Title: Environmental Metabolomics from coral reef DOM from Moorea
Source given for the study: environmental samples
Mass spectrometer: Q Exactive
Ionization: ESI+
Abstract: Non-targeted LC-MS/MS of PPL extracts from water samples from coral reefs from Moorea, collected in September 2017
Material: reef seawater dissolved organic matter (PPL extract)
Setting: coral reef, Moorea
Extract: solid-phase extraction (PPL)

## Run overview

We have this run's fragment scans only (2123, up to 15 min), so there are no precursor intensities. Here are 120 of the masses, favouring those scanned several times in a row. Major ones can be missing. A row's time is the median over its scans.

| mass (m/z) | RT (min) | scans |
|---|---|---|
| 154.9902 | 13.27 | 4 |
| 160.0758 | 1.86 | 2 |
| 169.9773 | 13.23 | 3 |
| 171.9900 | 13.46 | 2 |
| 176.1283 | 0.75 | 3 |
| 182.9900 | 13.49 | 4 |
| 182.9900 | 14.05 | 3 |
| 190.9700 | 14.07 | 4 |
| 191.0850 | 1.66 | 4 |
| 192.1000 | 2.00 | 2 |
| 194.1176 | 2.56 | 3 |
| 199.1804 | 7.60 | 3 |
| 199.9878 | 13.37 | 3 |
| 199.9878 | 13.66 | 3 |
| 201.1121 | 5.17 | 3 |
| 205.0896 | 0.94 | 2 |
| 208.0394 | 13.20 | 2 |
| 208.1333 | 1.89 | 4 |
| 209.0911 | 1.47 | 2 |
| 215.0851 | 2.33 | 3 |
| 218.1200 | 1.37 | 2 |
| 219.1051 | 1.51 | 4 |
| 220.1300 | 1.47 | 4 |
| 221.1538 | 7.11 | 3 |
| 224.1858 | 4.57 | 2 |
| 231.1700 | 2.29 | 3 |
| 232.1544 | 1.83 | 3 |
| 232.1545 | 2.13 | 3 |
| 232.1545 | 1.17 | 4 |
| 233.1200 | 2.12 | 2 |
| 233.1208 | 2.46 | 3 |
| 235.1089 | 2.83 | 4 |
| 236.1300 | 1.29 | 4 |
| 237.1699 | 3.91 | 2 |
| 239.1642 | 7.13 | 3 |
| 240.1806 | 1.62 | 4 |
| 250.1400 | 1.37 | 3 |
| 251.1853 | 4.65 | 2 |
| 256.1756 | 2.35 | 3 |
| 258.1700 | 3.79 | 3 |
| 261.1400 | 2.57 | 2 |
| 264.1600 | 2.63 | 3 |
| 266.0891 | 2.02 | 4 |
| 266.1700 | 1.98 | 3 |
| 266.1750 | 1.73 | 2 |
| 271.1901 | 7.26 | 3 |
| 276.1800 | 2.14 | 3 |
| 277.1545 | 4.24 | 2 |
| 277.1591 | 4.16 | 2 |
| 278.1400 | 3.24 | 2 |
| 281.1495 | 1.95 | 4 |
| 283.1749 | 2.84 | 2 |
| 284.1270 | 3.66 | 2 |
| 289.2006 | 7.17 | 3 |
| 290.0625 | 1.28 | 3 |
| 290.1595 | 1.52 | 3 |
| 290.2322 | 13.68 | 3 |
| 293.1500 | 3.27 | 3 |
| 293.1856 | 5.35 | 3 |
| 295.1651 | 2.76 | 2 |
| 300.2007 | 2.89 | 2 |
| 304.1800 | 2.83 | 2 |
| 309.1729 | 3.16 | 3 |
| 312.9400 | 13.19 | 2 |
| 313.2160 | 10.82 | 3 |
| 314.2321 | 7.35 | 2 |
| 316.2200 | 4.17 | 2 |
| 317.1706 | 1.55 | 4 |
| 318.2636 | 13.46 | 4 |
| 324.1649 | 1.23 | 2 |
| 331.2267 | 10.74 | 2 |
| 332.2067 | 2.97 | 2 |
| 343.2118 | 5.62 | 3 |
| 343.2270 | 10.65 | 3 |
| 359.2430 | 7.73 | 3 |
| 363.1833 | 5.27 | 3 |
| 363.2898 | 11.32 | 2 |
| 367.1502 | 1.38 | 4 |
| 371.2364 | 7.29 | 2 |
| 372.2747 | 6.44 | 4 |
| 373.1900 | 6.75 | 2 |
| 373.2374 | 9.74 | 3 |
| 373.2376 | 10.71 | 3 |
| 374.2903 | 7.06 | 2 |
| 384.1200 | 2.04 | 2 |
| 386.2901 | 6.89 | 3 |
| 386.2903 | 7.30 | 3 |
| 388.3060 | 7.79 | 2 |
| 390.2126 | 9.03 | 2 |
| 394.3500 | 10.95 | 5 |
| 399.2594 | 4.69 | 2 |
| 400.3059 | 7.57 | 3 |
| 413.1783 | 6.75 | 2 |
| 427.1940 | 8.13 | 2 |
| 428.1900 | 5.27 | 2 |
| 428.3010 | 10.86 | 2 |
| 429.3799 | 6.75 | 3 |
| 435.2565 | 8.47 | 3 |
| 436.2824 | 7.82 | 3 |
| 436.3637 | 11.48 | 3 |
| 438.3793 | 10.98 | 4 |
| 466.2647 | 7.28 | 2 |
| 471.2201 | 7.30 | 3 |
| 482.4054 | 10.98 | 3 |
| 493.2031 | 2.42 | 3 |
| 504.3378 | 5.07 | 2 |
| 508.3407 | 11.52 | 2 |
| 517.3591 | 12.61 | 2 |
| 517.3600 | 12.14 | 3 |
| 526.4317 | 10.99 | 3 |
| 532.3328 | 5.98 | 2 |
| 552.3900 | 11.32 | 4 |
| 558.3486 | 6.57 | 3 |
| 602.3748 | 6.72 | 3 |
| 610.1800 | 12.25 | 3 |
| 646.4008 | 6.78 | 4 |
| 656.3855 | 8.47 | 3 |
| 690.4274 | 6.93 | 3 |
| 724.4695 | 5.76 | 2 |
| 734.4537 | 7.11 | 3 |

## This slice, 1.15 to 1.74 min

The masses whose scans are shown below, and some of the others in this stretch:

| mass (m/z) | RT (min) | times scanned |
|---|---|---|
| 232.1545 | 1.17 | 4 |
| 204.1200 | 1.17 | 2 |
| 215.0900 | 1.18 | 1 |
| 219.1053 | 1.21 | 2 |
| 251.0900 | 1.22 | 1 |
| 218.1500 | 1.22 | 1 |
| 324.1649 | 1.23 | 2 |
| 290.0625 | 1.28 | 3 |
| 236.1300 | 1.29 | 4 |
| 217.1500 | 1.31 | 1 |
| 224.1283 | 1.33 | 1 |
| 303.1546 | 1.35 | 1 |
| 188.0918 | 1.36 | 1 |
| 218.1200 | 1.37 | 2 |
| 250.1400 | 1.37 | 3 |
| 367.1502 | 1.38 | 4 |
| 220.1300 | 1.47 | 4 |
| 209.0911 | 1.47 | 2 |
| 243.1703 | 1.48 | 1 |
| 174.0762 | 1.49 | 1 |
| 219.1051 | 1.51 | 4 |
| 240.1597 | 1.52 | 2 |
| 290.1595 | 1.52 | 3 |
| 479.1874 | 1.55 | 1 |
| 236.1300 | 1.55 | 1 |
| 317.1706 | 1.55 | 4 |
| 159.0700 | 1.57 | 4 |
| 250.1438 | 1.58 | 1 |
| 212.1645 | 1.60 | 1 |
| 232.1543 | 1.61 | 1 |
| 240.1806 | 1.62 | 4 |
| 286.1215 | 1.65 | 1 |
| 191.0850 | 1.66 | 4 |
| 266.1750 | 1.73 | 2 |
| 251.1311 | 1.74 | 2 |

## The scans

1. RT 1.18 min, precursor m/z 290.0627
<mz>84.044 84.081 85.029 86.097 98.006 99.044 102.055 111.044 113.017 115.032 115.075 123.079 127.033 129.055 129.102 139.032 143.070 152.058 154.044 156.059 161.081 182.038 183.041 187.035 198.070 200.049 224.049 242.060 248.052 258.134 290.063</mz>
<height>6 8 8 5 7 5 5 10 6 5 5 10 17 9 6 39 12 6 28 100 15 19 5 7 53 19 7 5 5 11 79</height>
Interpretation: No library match. Candidate ion formulas, none certain: C10H16N3O3S2+ 0.24. Small ions: 143.070 C7H11O3+, 129.055 C6H9O3+, 115.075 C6H11O2+, 111.044 C6H7O2+, 99.044 C5H7O2+, 86.097 C5H12N+, 85.029 C4H5O2+, 84.081 C5H10N+, 84.044 C4H6NO+.

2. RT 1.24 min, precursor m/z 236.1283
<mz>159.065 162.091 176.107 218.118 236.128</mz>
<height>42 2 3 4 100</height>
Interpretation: Ion C13H18NO3+, likely [M+H]+ of C13H17NO3; structure open.

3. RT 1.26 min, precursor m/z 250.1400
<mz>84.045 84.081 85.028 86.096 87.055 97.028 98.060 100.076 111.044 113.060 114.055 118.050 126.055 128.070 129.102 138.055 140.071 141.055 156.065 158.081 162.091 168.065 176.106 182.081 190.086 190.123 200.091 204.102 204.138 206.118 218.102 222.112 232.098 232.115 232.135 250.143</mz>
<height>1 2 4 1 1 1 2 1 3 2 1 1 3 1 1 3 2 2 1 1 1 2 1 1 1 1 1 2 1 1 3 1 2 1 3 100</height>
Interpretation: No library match. No formula scored well. Small ions: 156.065 C7H10NO3+, 141.055 C7H9O3+, 140.071 C7H10NO2+, 126.055 C6H8NO2+, 118.050 C4H8NO3+, 114.055 C5H8NO2+, 113.060 C6H9O2+, 111.044 C6H7O2+, 100.076 C5H10NO+, 98.060 C5H8NO+, 97.028 C5H5O2+, 87.055 C3H7N2O+, 86.096 C5H12N+, 85.028 C4H5O2+, 84.081 C5H10N+, 84.045 C4H6NO+. Possible markers: 86.096 (leucine or isoleucine immonium), 84.081 (lysine or pipecolate immonium), 84.045 (glutamate or glutamine fragment).

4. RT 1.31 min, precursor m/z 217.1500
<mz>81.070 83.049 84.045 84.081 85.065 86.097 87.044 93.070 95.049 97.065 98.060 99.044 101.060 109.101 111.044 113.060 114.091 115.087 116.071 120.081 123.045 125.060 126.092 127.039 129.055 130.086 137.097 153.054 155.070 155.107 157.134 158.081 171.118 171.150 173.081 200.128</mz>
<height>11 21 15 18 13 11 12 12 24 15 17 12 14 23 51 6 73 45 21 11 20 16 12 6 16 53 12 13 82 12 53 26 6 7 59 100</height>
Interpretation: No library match. No formula scored well. Small ions: 86.097 C5H12N+, 84.081 C5H10N+. Possible markers: 84.081 (lysine or pipecolate immonium).

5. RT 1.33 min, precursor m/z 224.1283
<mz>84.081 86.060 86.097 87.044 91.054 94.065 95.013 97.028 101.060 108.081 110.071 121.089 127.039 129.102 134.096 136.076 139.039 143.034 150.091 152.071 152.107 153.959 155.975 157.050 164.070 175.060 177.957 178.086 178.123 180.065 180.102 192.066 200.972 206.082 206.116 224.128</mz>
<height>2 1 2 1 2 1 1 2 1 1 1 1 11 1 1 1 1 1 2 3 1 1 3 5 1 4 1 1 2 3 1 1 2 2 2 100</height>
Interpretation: Best ion formula, uncertain: C12H18NO3+. Estimated probability 0.87.
Assigned peaks: 224.128 = precursor | 180.102 = C10H14NO2+ loss of C2H4O | 180.065 = C9H10NO3+ loss of C3H8 | 178.123 = C11H16NO+ loss of CH2O2 | 178.086 = C10H12NO2+ loss of C2H6O | 164.070 = C9H10NO2+ loss of C3H8O | 152.107 = C9H14NO+ loss of C3H4O2 | 152.071 = C8H10NO2+ loss of C4H8O | 150.091 = C9H12NO+ loss of C3H6O2 | 139.039 = C7H7O3+ loss of C5H11N | 136.076 = C8H10NO+ loss of C4H8O2 | 134.096 = C9H12N+ loss of C3H6O3 | 127.039 = C6H7O3+ loss of C6H11N | 121.089 = C8H11N+• | 108.081 = C7H10N+ | 101.060 = C5H9O2+ | 97.028 = C5H5O2+ | 95.013 = C5H3O2+ | 94.065 = C6H8N+ | 91.054 = C7H7+ | 87.044 = C4H7O2+ | 86.097 = C5H12N+ | 86.060 = C4H8NO+ | 84.081 = C5H10N+

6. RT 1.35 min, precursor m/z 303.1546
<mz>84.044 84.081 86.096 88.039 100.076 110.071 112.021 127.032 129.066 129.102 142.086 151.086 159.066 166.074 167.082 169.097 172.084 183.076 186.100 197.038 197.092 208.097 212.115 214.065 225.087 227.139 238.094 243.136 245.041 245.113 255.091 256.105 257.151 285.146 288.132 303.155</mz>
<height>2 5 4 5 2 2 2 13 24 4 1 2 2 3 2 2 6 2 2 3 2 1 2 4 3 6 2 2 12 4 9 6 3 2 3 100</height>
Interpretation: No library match. No formula scored well. Small ions: 169.097 C8H13N2O2+, 167.082 C8H11N2O2+, 151.086 C8H11N2O+, 142.086 C7H12NO2+, 129.102 C6H13N2O+, 129.066 C5H9N2O2+, 110.071 C5H8N3+, 100.076 C5H10NO+, 88.039 C3H6NO2+, 86.096 C5H12N+, 84.081 C5H10N+, 84.044 C4H6NO+. Possible markers: 86.096 (leucine or isoleucine immonium), 84.081 (lysine or pipecolate immonium).

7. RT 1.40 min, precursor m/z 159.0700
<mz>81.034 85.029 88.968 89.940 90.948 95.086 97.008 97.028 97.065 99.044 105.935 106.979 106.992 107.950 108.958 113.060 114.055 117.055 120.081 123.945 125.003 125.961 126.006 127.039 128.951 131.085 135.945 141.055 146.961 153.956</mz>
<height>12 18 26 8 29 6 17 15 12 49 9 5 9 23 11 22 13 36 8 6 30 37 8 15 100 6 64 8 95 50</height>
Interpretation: Likely inorganic or metal-containing ion. This scan alone may not settle the call. Estimated probability 0.78.

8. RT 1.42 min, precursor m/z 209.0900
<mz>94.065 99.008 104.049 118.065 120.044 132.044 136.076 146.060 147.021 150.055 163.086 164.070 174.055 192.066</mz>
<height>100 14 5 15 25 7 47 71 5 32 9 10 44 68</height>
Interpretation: Best ion formula, uncertain: C8H14N2NaO3+. This spectrum alone may not be enough to confirm it. Estimated probability 0.62.
Assigned peaks: 150.055 = C8H8NO2+ | 136.076 = C8H10NO+ | 132.044 = C8H6NO+ | 120.044 = C7H6NO+ | 118.065 = C8H8N+ | 104.049 = C7H6N+ | 99.008 = C4H3O3+ | 94.065 = C6H8N+
Chance of each structure for C8H14N2O3 [M+Na]+: 1-(3-amino-3-oxopropyl)pyrrolidine-2-carboxylic acid, NC(=O)CCN1CCCC1C(=O)O, p=24% | 4-[(4-amino-4-oxobutan-2-yl)amino]but-2-enoic acid, CC(CC(N)=O)NCC=CC(=O)O, p=3% | none of these, p=73%

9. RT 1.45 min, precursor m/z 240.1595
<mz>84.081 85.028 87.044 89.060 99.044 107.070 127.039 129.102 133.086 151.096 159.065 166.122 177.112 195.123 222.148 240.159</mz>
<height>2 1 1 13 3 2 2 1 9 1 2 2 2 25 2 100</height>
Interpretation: Best ion formula, uncertain: C13H22NO3+. This scan alone may not settle the call.

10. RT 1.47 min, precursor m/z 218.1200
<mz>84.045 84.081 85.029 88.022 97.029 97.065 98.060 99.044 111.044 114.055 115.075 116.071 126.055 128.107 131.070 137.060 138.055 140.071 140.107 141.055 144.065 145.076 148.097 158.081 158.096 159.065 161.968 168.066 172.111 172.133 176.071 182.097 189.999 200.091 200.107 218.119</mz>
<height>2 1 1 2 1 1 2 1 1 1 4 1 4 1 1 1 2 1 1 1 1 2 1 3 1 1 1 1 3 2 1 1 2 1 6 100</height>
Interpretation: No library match. No formula scored well. Small ions: 172.133 C9H18NO2+, 140.107 C8H14NO+, 128.107 C7H14NO+, 116.071 C5H10NO2+, 115.075 C6H11O2+, 114.055 C5H8NO2+, 99.044 C5H7O2+, 98.060 C5H8NO+, 97.065 C6H9O+, 85.029 C4H5O2+, 84.081 C5H10N+, 84.045 C4H6NO+. Possible markers: 84.081 (lysine or pipecolate immonium), 84.045 (glutamate or glutamine fragment).

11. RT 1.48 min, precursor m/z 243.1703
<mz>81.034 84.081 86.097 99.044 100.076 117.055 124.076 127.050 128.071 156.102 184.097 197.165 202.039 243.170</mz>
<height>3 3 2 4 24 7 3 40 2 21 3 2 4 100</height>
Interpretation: Composition C12H23N2O3+; not identified further. Estimated probability 0.93.
Assigned peaks: 243.170 = precursor | 197.165 = C11H21N2O+ loss of CH2O2 | 184.097 = C9H14NO3+ loss of C3H9N | 156.102 = C8H14NO2+ loss of C4H9NO | 128.071 = C6H10NO2+ | 127.050 = C5H7N2O2+ | 124.076 = C7H10NO+ | 117.055 = C5H9O3+ | 100.076 = C5H10NO+ | 99.044 = C5H7O2+ | 86.097 = C5H12N+ | 84.081 = C5H10N+ | 81.034 = C5H5O+

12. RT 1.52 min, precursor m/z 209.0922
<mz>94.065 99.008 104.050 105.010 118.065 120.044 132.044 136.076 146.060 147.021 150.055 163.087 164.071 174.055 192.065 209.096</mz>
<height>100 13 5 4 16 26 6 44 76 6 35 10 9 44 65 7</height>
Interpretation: Level 2: Kynurenine | C10H12N2O3 | [M+H]+ | Nc1ccccc1C(=O)CC(N)C(=O)O. Belongs to Organic oxygen compounds / Organooxygen compounds.
Assigned peaks: 192.065 = C10H10NO3+ loss of NH3 | 174.055 = C10H8NO2+ loss of H2O + NH3 | 164.071 = C9H10NO2+ loss of CH3NO | 163.087 = C9H11N2O+ loss of CH2O2 | 150.055 = C8H8NO2+ loss of C2H5NO | 146.060 = C9H8NO+ loss of CH5NO2 | 136.076 = C8H10NO+ (*CC(=O)c1ccccc1N) | 132.044 = C8H6NO+ loss of C2H7NO2 | 120.044 = C7H6NO+ (*C(=O)c1ccccc1N) | 118.065 = C8H8N+ loss of C2H5NO3 | 104.050 = C7H6N+ | 99.008 = C4H3O3+ | 94.065 = C6H8N+ (*c1ccccc1N)

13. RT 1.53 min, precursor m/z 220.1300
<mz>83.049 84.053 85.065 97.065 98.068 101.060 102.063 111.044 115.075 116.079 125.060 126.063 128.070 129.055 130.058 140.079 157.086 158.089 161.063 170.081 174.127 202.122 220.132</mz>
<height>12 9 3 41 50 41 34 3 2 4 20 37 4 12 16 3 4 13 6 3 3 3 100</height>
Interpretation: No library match. No formula scored well. Small ions: 129.055 C6H9O3+, 125.060 C7H9O2+, 111.044 C6H7O2+, 101.060 C5H9O2+, 97.065 C6H9O+, 85.065 C5H9O+, 83.049 C5H7O+.

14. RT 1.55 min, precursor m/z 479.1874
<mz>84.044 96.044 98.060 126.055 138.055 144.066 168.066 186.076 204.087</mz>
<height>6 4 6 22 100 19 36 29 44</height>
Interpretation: [M+H-H2O]+ of C19H32N2O13; probably (NAG)(NAM)-None, CC(=O)NC1C(OC2C(CO)OC(O)C(NC(C)=O)C2OC(C)C(=O)O)OC(CO)C(O)C1O or a near isomer. Estimated probability 0.82.
Assigned peaks: 204.087 = C8H14NO5+ | 186.076 = C8H12NO4+ | 168.066 = C8H10NO3+ | 144.066 = C6H10NO3+ | 138.055 = C7H8NO2+ | 126.055 = C6H8NO2+ | 98.060 = C5H8NO+ | 96.044 = C5H6NO+ | 84.044 = C4H6NO+
Chance of each structure: (NAG)(NAM)-None, CC(=O)NC1C(OC2C(CO)OC(O)C(NC(C)=O)C2OC(C)C(=O)O)OC(CO)C(O)C1O as [M+H-H2O]+, p=48% | (NAG)(anNAM)-None, CC(=O)NC1C(OC2C3COC(O3)C(NC(C)=O)C2OC(C)C(=O)O)OC(CO)C(O)C1O as [M+H]+, p=7% | beta-MurNAc-(1->4)-GlcpNAc, CC(=O)NC1C(O)OC(CO)C(OC2OC(CO)C(O)C(OC(C)C(=O)O)C2NC(C)=O)C1O as [M+H-H2O]+, p=7% | CC(=O)NC1C(OC(=O)C(C)OC2C(O)C(CO)OC(O)C2NC(C)=O)OC(CO)C(O)C1O as [M+H-H2O]+, p=3% | none of these, p=35%

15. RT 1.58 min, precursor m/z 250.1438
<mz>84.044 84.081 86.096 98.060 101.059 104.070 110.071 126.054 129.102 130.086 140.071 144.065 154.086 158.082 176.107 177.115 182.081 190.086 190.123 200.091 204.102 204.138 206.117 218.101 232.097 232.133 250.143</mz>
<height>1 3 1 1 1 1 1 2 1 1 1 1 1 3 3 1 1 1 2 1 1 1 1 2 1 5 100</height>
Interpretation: Composition C14H20NO3+; not identified further. Estimated probability 0.99.
Assigned peaks: 250.143 = precursor | 232.133 = C14H18NO2+ loss of H2O | 206.117 = C12H16NO2+ loss of C2H4O | 204.138 = C13H18NO+ loss of CH2O2 | 204.102 = C12H14NO2+ loss of C2H6O | 190.123 = C12H16NO+ loss of C2H4O2 | 190.086 = C11H12NO2+ loss of C3H8O | 182.081 = C9H12NO3+ loss of C5H8 | 176.107 = C11H14NO+ loss of C3H6O2 | 158.082 = C7H12NO3+ loss of C7H8 | 154.086 = C8H12NO2+ loss of C6H8O | 144.065 = C6H10NO3+ | 140.071 = C7H10NO2+ | 130.086 = C6H12NO2+ | 126.054 = C6H8NO2+ | 104.070 = C4H10NO2+ | 101.059 = C5H9O2+ | 98.060 = C5H8NO+ | 86.096 = C5H12N+ | 84.081 = C5H10N+ | 84.044 = C4H6NO+

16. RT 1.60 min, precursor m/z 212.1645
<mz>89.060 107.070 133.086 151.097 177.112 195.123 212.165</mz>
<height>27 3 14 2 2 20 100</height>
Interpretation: Best ion formula, uncertain: C12H22NO2+.

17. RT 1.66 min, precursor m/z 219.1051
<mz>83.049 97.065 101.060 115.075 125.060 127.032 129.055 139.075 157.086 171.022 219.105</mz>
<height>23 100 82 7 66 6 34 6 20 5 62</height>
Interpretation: Best ion formula, uncertain: C10H19O3S+. Estimated probability 0.88.
Assigned peaks: 219.105 = precursor | 157.086 = C8H13O3+ loss of C2H6S | 139.075 = C8H11O2+ | 129.055 = C6H9O3+ loss of C4H10S | 125.060 = C7H9O2+ | 115.075 = C6H11O2+ | 101.060 = C5H9O2+ | 97.065 = C6H9O+ | 83.049 = C5H7O+

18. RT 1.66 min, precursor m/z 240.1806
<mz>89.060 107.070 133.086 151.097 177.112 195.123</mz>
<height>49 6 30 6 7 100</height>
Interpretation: [M+NH4]+ of C10H22O5, probably 3,6,9,12-Tetraoxatetradecan-1-ol, CCOCCOCCOCCOCCO. Estimated probability 0.73. Likely class: Organooxygen compounds.
Assigned peaks: 195.123 = C8H19O5+ loss of C2H7N | 177.112 = C8H17O4+ | 151.097 = C6H15O4+ (*OCCOCCOCCO) | 107.070 = C4H11O3+ (*OCCOCCO) | 89.060 = C4H9O2+
Chance of each structure for C10H22O5 [M+NH4]+: 3,6,9,12-Tetraoxatetradecan-1-ol, CCOCCOCCOCCOCCO, p=73% | none of these, p=27%

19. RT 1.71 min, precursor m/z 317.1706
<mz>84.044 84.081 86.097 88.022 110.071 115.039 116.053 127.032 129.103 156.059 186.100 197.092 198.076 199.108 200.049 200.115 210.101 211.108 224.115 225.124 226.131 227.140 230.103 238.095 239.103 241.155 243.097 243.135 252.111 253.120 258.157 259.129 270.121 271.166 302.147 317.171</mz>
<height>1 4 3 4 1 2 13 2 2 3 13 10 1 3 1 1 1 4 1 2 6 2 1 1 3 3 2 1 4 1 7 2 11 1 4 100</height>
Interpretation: Ion C14H25N2O6+, likely [M+H]+ of C14H24N2O6; structure open. Estimated probability 0.98. Likely class: Carboxylic acids and derivatives.
Assigned peaks: 317.171 = precursor | 302.147 = C13H22N2O6+• | 271.166 = C13H23N2O4+ loss of CH2O2 | 270.121 = C12H18N2O5+• | 259.129 = C11H19N2O5+ loss of C3H6O | 252.111 = C12H16N2O4+• | 243.097 = C10H15N2O5+ loss of C4H10O | 241.155 = C12H21N2O3+ loss of C2H4O3 | 239.103 = C11H15N2O4+ | 230.103 = C10H16NO5+ loss of C4H9NO | 227.140 = C11H19N2O3+ loss of C3H6O3 | 226.131 = C11H18N2O3+• | 225.124 = C11H17N2O3+ loss of C3H8O3 | 211.108 = C10H15N2O3+ | 199.108 = C9H15N2O3+ | 198.076 = C9H12NO4+ | 197.092 = C9H13N2O3+ | 129.103 = C6H13N2O+ | 115.039 = C5H7O3+ | 86.097 = C5H12N+ | 84.081 = C5H10N+ | 84.044 = C4H6NO+

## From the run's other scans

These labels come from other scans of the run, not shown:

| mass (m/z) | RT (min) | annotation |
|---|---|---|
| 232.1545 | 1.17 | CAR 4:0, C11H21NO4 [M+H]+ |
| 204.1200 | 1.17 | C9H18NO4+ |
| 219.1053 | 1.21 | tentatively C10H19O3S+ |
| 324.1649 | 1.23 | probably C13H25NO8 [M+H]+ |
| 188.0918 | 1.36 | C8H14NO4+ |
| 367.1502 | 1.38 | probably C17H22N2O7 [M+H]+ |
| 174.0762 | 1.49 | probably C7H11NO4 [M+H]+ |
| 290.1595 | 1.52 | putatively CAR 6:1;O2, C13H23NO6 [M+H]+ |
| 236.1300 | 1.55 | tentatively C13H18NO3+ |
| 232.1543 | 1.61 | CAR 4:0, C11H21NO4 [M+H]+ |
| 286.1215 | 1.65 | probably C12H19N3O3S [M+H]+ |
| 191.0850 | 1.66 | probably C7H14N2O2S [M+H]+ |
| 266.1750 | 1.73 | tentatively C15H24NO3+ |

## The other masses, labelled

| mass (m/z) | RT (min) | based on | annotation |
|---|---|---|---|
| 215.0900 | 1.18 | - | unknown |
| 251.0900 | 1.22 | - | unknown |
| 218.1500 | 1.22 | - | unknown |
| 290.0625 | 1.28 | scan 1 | unknown |
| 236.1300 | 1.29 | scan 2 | probably C13H17NO3 [M+H]+ |
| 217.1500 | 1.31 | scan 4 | unknown |
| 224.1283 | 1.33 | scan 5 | tentatively C12H18NO3+ |
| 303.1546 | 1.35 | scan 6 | unknown |
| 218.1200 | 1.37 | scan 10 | unknown |
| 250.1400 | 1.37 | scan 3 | unknown |
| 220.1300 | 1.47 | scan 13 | unknown |
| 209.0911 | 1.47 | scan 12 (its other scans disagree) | putatively Kynurenine, C10H12N2O3 [M+H]+ |
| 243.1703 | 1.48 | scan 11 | C12H23N2O3+ |
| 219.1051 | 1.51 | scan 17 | tentatively C10H19O3S+ |
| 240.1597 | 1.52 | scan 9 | tentatively C13H22NO3+ |
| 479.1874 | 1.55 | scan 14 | likely (NAG)(NAM)-None or an isomer, C19H32N2O13 [M+H-H2O]+ |
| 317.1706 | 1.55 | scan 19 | probably C14H24N2O6 [M+H]+ |
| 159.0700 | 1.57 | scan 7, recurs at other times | probably an inorganic or metal-containing ion (perhaps background, or a peak's tail) |
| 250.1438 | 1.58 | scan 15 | C14H20NO3+ |
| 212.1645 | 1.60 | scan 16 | tentatively C12H22NO2+ |
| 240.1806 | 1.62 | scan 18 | likely 3,6,9,12-Tetraoxatetradecan-1-ol, C10H22O5 [M+NH4]+, usually a lab contaminant |
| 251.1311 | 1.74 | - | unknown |